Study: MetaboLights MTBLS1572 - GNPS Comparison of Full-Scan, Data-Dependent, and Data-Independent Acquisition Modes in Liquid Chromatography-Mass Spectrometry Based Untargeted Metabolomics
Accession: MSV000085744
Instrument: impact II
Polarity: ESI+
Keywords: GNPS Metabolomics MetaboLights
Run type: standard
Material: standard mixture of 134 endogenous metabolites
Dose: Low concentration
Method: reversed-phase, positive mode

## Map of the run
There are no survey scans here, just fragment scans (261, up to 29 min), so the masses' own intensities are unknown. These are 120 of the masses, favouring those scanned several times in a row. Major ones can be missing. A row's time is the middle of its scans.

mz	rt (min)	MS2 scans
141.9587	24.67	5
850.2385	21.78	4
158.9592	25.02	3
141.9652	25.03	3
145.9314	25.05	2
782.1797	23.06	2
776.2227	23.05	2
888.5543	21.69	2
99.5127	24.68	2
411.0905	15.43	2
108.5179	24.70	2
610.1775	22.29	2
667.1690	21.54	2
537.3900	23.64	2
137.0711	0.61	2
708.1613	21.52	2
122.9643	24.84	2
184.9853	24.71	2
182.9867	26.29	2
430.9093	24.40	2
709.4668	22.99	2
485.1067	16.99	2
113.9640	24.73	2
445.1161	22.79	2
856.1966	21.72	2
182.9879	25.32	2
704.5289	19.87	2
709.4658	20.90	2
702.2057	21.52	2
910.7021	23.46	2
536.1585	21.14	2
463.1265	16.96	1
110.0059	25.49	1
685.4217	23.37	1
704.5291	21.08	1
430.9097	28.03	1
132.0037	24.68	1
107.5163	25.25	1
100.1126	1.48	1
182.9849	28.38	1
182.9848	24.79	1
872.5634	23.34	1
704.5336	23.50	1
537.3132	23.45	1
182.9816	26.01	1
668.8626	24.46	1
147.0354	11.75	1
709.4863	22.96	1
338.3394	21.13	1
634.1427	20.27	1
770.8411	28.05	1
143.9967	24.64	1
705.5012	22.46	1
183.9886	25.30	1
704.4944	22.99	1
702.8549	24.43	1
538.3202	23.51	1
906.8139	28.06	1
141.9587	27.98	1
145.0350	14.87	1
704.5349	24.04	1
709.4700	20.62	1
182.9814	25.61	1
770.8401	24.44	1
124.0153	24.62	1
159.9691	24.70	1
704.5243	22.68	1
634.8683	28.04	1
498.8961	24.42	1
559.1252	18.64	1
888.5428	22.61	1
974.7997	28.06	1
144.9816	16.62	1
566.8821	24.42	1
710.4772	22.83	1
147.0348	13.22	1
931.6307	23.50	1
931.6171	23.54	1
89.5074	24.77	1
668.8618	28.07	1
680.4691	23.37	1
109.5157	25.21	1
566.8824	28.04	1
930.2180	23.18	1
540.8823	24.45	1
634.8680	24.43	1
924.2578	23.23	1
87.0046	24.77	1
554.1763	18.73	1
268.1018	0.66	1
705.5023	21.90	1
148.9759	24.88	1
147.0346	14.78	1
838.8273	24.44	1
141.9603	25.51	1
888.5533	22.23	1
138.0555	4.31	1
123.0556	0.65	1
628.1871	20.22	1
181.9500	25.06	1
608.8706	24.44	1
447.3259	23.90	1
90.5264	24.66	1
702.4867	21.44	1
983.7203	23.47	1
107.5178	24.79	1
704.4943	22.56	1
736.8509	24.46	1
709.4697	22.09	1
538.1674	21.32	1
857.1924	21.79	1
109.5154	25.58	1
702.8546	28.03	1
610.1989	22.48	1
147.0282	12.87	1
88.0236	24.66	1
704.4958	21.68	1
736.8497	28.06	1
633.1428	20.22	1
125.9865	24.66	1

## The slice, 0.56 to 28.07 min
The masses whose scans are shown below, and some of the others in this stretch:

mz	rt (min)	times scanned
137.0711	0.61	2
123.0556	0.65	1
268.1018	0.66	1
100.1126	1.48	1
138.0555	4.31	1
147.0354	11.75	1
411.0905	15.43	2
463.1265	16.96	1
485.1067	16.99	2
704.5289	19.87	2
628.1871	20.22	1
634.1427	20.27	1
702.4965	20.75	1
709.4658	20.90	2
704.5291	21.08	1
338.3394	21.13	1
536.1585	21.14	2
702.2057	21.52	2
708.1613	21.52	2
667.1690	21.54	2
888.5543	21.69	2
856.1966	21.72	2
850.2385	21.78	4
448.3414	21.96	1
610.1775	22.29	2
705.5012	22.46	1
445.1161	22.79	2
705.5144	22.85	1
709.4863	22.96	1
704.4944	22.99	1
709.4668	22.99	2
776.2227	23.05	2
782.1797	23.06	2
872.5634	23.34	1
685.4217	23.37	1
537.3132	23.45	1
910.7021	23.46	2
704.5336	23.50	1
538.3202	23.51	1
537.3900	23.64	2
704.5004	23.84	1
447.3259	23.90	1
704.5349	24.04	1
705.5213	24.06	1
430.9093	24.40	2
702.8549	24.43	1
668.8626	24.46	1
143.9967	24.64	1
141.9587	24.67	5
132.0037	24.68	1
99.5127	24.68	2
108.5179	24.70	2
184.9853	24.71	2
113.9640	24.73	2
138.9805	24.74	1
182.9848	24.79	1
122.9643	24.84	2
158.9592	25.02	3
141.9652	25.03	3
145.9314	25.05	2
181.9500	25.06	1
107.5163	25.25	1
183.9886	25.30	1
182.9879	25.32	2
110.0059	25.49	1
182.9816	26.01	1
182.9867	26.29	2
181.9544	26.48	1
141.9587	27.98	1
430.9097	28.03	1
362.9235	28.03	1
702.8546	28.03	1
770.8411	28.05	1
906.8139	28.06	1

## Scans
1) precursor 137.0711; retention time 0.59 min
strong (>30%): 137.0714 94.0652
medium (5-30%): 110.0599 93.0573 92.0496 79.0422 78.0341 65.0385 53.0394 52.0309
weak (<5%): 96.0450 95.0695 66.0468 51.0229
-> [M]+, C7H9N2O, C[n+]1cccc(C(N)=O)c1, 1-Methylnicotinamide [level 2]. Class: Organoheterocyclic compounds / Pyridines and derivatives.
Annotated peaks:
  65.0385 = C5H5+ (C2H4N2O lost)
  78.0341 = C5H4N+ (C2H5NO lost)
  92.0496 = C6H6N+ (CH3NO lost)
  94.0652 = C6H8N+ (HNCO lost)
  96.0450 = C5H6NO+ (C2H3N lost)
  137.0714 = C7H9N2O+ (precursor)

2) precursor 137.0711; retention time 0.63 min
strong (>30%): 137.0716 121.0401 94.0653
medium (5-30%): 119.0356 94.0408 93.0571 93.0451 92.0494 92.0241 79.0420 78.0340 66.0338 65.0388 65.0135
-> Ion formula C7H9N2O+; adduct and structure open. (p = 1.00). Class: Pyridines and derivatives.
Chance of each structure for C7H9N2O [M]+:
  0.42 1-Methylnicotinamide, C[n+]1cccc(C(N)=O)c1
  0.58 something else
Annotated peaks:
  65.0135 = C3HN2+ (C4H8O lost)
  65.0388 = C5H5+ (C2H4N2O lost)
  66.0338 = C4H4N+ (C3H5NO lost)
  78.0340 = C5H4N+ (C2H5NO lost)
  92.0494 = C6H6N+ (CH3NO lost)
  93.0451 = C5H5N2+ (C2H4O lost)
  94.0653 = C6H8N+ (HNCO lost)
  121.0401 = C6H5N2O+ (CH4 lost)
  137.0716 = C7H9N2O+ (precursor)

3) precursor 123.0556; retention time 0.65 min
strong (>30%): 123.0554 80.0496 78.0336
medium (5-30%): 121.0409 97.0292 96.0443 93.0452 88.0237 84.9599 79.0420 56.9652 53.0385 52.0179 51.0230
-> Tentative: Nicotinamide (C6H6N2O, [M+H]+), NC(=O)c1cccnc1, or a close isomer. Belongs to Organoheterocyclic compounds / Pyridines and derivatives.
Annotated peaks:
  51.0230 = C4H3+ (C2H4N2O lost)
  52.0179 = C3H2N+ (C3H5NO lost)
  53.0385 = C4H5+ (C2H2N2O lost)
  78.0336 = C5H4N+ (CH3NO lost)
  80.0496 = C5H6N+ (HNCO lost)
  96.0443 = C5H6NO+ (HCN lost)
  123.0554 = C6H7N2O+ (precursor)

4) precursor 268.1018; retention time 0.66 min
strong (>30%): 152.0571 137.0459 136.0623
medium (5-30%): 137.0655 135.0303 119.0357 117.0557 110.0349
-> C10H14N5O4+; most likely C10H13N5O4 as [M+H]+. No structure assigned. (p = 0.72).
Chance of each structure for C10H13N5O4 [M+H]+:
  0.20 2'-Deoxyguanosine, N=c1nc(O)c2ncn(C3CC(O)C(CO)O3)c2[nH]1
  0.06 Oxetanocin G, N=c1nc(O)c2ncn(C3OC(CO)C3CO)c2[nH]1
  0.04 Nc1ncnc2c1N=C[N+]2([O-])C1OC(CO)CC1O
  0.04 Nc1nc(=O)c2ncn(C3OC(CO)CC3O)c2[nH]1
  0.66 something else
Annotated peaks:
  110.0349 = C4H4N3O+
  117.0557 = C5H9O3+
  135.0303 = C5H3N4O+
  136.0623 = C5H6N5+
  137.0459 = C5H5N4O+
  152.0571 = C5H6N5O+

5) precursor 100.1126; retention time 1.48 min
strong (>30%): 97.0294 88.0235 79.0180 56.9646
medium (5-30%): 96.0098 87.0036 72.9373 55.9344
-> Ion formula probably C6H14N+. Some main peaks are unassigned, so the spectrum may be mixed.

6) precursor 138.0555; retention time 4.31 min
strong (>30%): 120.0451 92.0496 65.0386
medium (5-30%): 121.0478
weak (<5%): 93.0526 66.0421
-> Putatively 2-Aminobenzoic acid (C7H7NO2, [M+H]+): Nc1ccccc1C(=O)O. Compound class: Benzene and substituted derivatives.
Annotated peaks:
  65.0386 = C5H5+ (C2H3NO2 lost)
  92.0496 = C6H6N+ (CH2O2 lost)
  120.0451 = C7H6NO+ (H2O lost)

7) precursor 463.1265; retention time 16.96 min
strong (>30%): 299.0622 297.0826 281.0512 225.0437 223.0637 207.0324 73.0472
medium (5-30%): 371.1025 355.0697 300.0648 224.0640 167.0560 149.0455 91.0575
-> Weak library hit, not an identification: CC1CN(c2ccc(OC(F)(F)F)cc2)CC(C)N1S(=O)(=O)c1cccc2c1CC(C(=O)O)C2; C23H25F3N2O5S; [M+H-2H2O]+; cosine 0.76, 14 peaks. No formula scored well.

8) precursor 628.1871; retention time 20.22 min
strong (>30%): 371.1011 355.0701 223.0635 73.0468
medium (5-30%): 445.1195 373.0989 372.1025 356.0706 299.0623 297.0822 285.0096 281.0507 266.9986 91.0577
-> Formula only (level 4): ion C27H34NO16+; adduct uncertain.
Annotated peaks:
  266.9986 = C7H7O11+
  281.0507 = C9H13O10+
  285.0096 = C7H9O12+
  297.0822 = C10H17O10+
  299.0623 = C9H15O11+
  373.0989 = C12H21O13+
  445.1195 = C15H25O15+

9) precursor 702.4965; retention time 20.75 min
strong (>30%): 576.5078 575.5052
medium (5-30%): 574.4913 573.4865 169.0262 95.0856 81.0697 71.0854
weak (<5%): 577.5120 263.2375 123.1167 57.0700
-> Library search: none. Candidate ion formulas, none certain: C41H68NO8+ 0.37; C39H69NNaO8+ 0.10.

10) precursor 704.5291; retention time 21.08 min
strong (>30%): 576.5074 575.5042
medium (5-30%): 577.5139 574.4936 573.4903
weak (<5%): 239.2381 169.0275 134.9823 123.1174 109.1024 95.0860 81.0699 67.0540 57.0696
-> Ion formula C38H75NO8P+; adduct and structure open. (p = 0.99). Class: Glycerophospholipids.
Annotated peaks:
  57.0696 = C4H9+
  95.0860 = C7H11+
  239.2381 = C16H31O+
  573.4903 = C37H65O4+
  574.4936 = C33H69NO4P+
  575.5042 = C37H67O4+

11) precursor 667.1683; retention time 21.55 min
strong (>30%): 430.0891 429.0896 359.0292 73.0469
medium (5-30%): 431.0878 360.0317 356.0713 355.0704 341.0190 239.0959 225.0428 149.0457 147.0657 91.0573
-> Reads as siloxane background ion. (p = 0.95)

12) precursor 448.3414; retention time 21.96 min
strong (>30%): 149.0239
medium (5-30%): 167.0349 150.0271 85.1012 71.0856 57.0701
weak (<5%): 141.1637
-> Ion formula probably C27H46NO4+. (p = 0.53).
Annotated peaks:
  57.0701 = C4H9+
  71.0856 = C5H11+
  85.1012 = C6H13+
  141.1637 = C10H21+
  149.0239 = C8H5O3+
  167.0349 = C8H7O4+

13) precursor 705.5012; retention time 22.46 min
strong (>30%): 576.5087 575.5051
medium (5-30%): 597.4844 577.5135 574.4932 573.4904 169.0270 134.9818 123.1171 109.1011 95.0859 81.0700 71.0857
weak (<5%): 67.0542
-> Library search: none. Candidate ion formulas, none certain: C41H69O9+ 0.17.

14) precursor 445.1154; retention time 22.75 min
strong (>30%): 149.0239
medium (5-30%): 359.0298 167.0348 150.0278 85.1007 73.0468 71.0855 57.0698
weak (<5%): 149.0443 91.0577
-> Reads as metal adduct ion. (p = 0.52)

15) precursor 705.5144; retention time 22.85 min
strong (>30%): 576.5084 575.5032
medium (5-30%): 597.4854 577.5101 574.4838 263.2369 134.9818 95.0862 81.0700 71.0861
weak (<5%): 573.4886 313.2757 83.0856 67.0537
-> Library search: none. No formula scored well.

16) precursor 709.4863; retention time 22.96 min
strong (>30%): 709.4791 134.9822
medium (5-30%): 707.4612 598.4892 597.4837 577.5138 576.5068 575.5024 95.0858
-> [M+Na]+ of C38H71O8P: CCCCCC=CCC=CCCCCCCCC(=O)OC(COC(=O)CCCCCCCCCCCCCCC)COP(=O)(O)OC, or an isomer much like it. (p = 0.92). Class: Glycerophospholipids.
Chance of each structure for C38H71O8P [M+Na]+:
  0.08 CCCCCC=CCC=CCCCCCCCCCC(=O)OC(COC(=O)CCCCCCCCCCCCC)COP(=O)(O)OC
  0.08 CCCCCC=CCC=CCCCCCCCC(=O)OC(COC(=O)CCCCCCCCCCCCCCC)COP(=O)(O)OC
  0.07 CCCCC=CCC=CCCCCCCCC(=O)OC(COC(=O)CCCCCCCCCCCCCCCC)COP(=O)(O)OC
  0.05 CCCCCCC=CCC=CCCCCCCCC(=O)OC(COC(=O)CCCCCCCCCCCCCC)COP(=O)(O)OC
  0.04 CCCC=CCC=CCCCCCCCC(=O)OC(COC(=O)CCCCCCCCCCCCCCCCC)COP(=O)(O)OC
  0.68 something else
Annotated peaks:
  95.0858 = C7H11+
  134.9822 = CH5NaO4P+
  709.4791 = C38H71NaO8P+ (precursor)

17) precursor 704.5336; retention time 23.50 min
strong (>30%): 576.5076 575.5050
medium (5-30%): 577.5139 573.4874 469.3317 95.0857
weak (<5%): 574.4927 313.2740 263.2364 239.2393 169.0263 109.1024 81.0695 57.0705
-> Ion formula C38H75NO8P+; adduct and structure open. (p = 0.99). Class: Glycerophospholipids.
Annotated peaks:
  95.0857 = C7H11+
  109.1024 = C8H13+
  169.0263 = C4H10O5P+
  469.3317 = C23H50O7P+
  573.4874 = C37H65O4+
  575.5050 = C37H67O4+

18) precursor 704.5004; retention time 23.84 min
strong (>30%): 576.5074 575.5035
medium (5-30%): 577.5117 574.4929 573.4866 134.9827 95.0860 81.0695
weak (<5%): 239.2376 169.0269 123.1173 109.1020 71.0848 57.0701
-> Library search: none. Candidate ion formulas, none certain: C41H71NO6P+ 0.12.

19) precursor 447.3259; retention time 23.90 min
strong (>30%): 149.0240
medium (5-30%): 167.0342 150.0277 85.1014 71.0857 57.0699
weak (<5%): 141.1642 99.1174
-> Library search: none. No formula scored well.

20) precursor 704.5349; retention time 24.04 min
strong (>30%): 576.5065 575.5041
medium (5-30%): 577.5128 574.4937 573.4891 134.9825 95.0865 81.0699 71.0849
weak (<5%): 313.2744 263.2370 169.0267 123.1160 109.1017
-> Ion formula C38H75NO8P+; adduct and structure open. (p = 0.99). Class: Glycerophospholipids.
Annotated peaks:
  71.0849 = C5H11+
  81.0699 = C6H9+
  95.0865 = C7H11+
  109.1017 = C8H13+
  123.1160 = C9H15+
  134.9825 = C3H4O4P+
  313.2744 = C19H37O3+
  573.4891 = C37H65O4+
  575.5041 = C37H67O4+

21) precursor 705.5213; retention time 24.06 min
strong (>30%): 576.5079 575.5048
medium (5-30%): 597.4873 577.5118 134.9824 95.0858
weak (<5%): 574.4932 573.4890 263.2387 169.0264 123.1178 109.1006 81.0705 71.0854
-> Ion formula probably C38H75NO8P+. The selected precursor is its M+1 isotope peak. (p = 0.75)

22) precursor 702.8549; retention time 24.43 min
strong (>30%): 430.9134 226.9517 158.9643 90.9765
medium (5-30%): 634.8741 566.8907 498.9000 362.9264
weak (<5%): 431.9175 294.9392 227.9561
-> Reads as salt cluster ion (C10H6O16F6Na9+). (p = 0.91)

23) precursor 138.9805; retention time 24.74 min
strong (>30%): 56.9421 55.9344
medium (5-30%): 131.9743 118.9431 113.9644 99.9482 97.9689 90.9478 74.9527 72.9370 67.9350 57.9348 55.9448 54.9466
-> Reads as inorganic or metal-containing ion. (p = 0.80)

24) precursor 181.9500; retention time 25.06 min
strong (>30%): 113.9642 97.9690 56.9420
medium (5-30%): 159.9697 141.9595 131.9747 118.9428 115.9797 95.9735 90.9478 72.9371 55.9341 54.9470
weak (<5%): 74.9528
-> Reads as inorganic or metal-containing ion. (p = 0.80)

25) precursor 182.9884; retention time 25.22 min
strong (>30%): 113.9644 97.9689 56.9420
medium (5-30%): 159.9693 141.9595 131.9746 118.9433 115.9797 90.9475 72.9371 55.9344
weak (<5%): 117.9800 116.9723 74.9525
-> Reads as inorganic or metal-containing ion. (p = 0.80)

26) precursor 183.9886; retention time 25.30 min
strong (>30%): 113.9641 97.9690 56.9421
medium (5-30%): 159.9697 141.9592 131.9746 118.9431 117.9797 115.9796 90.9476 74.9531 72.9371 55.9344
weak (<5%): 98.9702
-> Reads as inorganic or metal-containing ion. (p = 0.80)

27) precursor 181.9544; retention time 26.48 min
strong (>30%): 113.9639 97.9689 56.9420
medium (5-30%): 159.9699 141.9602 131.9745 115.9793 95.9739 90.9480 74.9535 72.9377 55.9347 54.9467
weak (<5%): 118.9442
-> Reads as inorganic or metal-containing ion. (p = 0.80)

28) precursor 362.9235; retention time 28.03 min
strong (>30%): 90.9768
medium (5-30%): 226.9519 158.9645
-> Reads as salt cluster ion. (p = 0.80)

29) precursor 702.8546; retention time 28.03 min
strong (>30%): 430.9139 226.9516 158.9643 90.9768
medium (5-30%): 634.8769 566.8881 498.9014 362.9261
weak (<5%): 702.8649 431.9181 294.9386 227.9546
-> Reads as salt cluster ion (C10H6O16F6Na9+). (p = 0.91)

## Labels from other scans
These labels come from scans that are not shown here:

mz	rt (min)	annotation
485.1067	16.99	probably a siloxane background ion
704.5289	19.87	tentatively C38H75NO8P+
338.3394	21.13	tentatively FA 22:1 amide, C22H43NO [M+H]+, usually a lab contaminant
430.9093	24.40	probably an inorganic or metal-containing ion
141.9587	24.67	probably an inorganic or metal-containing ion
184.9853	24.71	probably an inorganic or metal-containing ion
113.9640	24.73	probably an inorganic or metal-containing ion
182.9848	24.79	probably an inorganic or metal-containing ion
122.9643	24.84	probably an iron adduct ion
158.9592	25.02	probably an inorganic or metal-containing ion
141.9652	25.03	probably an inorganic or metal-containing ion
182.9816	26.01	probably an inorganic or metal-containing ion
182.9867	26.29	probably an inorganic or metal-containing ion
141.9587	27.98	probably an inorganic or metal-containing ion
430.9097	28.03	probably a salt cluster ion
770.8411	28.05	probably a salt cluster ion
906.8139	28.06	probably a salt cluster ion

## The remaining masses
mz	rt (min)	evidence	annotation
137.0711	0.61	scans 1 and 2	putatively 1-Methylnicotinamide, C7H9N2O [M]+
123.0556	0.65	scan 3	tentatively Nicotinamide or an isomer, C6H6N2O [M+H]+
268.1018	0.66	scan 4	probably C10H13N5O4 [M+H]+
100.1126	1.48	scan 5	tentatively C6H14N+ (the spectrum may be mixed)
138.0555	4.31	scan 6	putatively 2-Aminobenzoic acid, C7H7NO2 [M+H]+
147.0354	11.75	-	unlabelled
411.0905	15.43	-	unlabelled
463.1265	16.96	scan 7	unlabelled
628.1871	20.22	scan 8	C27H34NO16+
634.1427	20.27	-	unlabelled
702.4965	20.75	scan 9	unlabelled
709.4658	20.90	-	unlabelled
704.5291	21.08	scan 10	C38H75NO8P+
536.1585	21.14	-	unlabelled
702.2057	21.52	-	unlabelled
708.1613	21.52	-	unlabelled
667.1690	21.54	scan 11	probably a siloxane background ion
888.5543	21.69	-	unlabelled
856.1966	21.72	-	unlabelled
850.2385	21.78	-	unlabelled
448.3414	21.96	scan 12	tentatively C27H46NO4+
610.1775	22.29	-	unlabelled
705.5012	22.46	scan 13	unlabelled
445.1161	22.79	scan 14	probably a metal adduct ion
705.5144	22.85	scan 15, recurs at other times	unlabelled (perhaps background, or a peak's tail)
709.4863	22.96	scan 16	CCCCCC=CCC=CCCCCCCCC(=O)OC(COC(=O)CCCCCCCCCCCCCCC)COP(=O)(O)OC or an isomer, C38H71O8P [M+Na]+
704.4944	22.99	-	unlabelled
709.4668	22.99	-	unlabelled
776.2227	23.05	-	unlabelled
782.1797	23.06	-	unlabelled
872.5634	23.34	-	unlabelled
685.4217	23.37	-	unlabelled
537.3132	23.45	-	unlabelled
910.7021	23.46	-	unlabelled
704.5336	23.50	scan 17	C38H75NO8P+
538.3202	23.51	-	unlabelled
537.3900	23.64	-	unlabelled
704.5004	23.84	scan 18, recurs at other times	unlabelled (perhaps background, or a peak's tail)
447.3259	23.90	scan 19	unlabelled
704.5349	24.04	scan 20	C38H75NO8P+
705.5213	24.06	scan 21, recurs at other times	perhaps an isotope peak of C38H75NO8P+ (perhaps background, or a peak's tail)
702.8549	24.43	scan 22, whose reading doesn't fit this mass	unlabelled
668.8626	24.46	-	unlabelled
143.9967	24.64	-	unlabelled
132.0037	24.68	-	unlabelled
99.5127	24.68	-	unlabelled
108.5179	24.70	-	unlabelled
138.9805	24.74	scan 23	probably an inorganic or metal-containing ion
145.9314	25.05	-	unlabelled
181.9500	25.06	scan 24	probably an inorganic or metal-containing ion
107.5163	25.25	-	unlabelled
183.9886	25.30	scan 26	probably an inorganic or metal-containing ion
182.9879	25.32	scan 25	probably an inorganic or metal-containing ion
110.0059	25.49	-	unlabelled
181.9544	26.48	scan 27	probably an inorganic or metal-containing ion
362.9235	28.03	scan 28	probably a salt cluster ion
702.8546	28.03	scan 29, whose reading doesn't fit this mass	unlabelled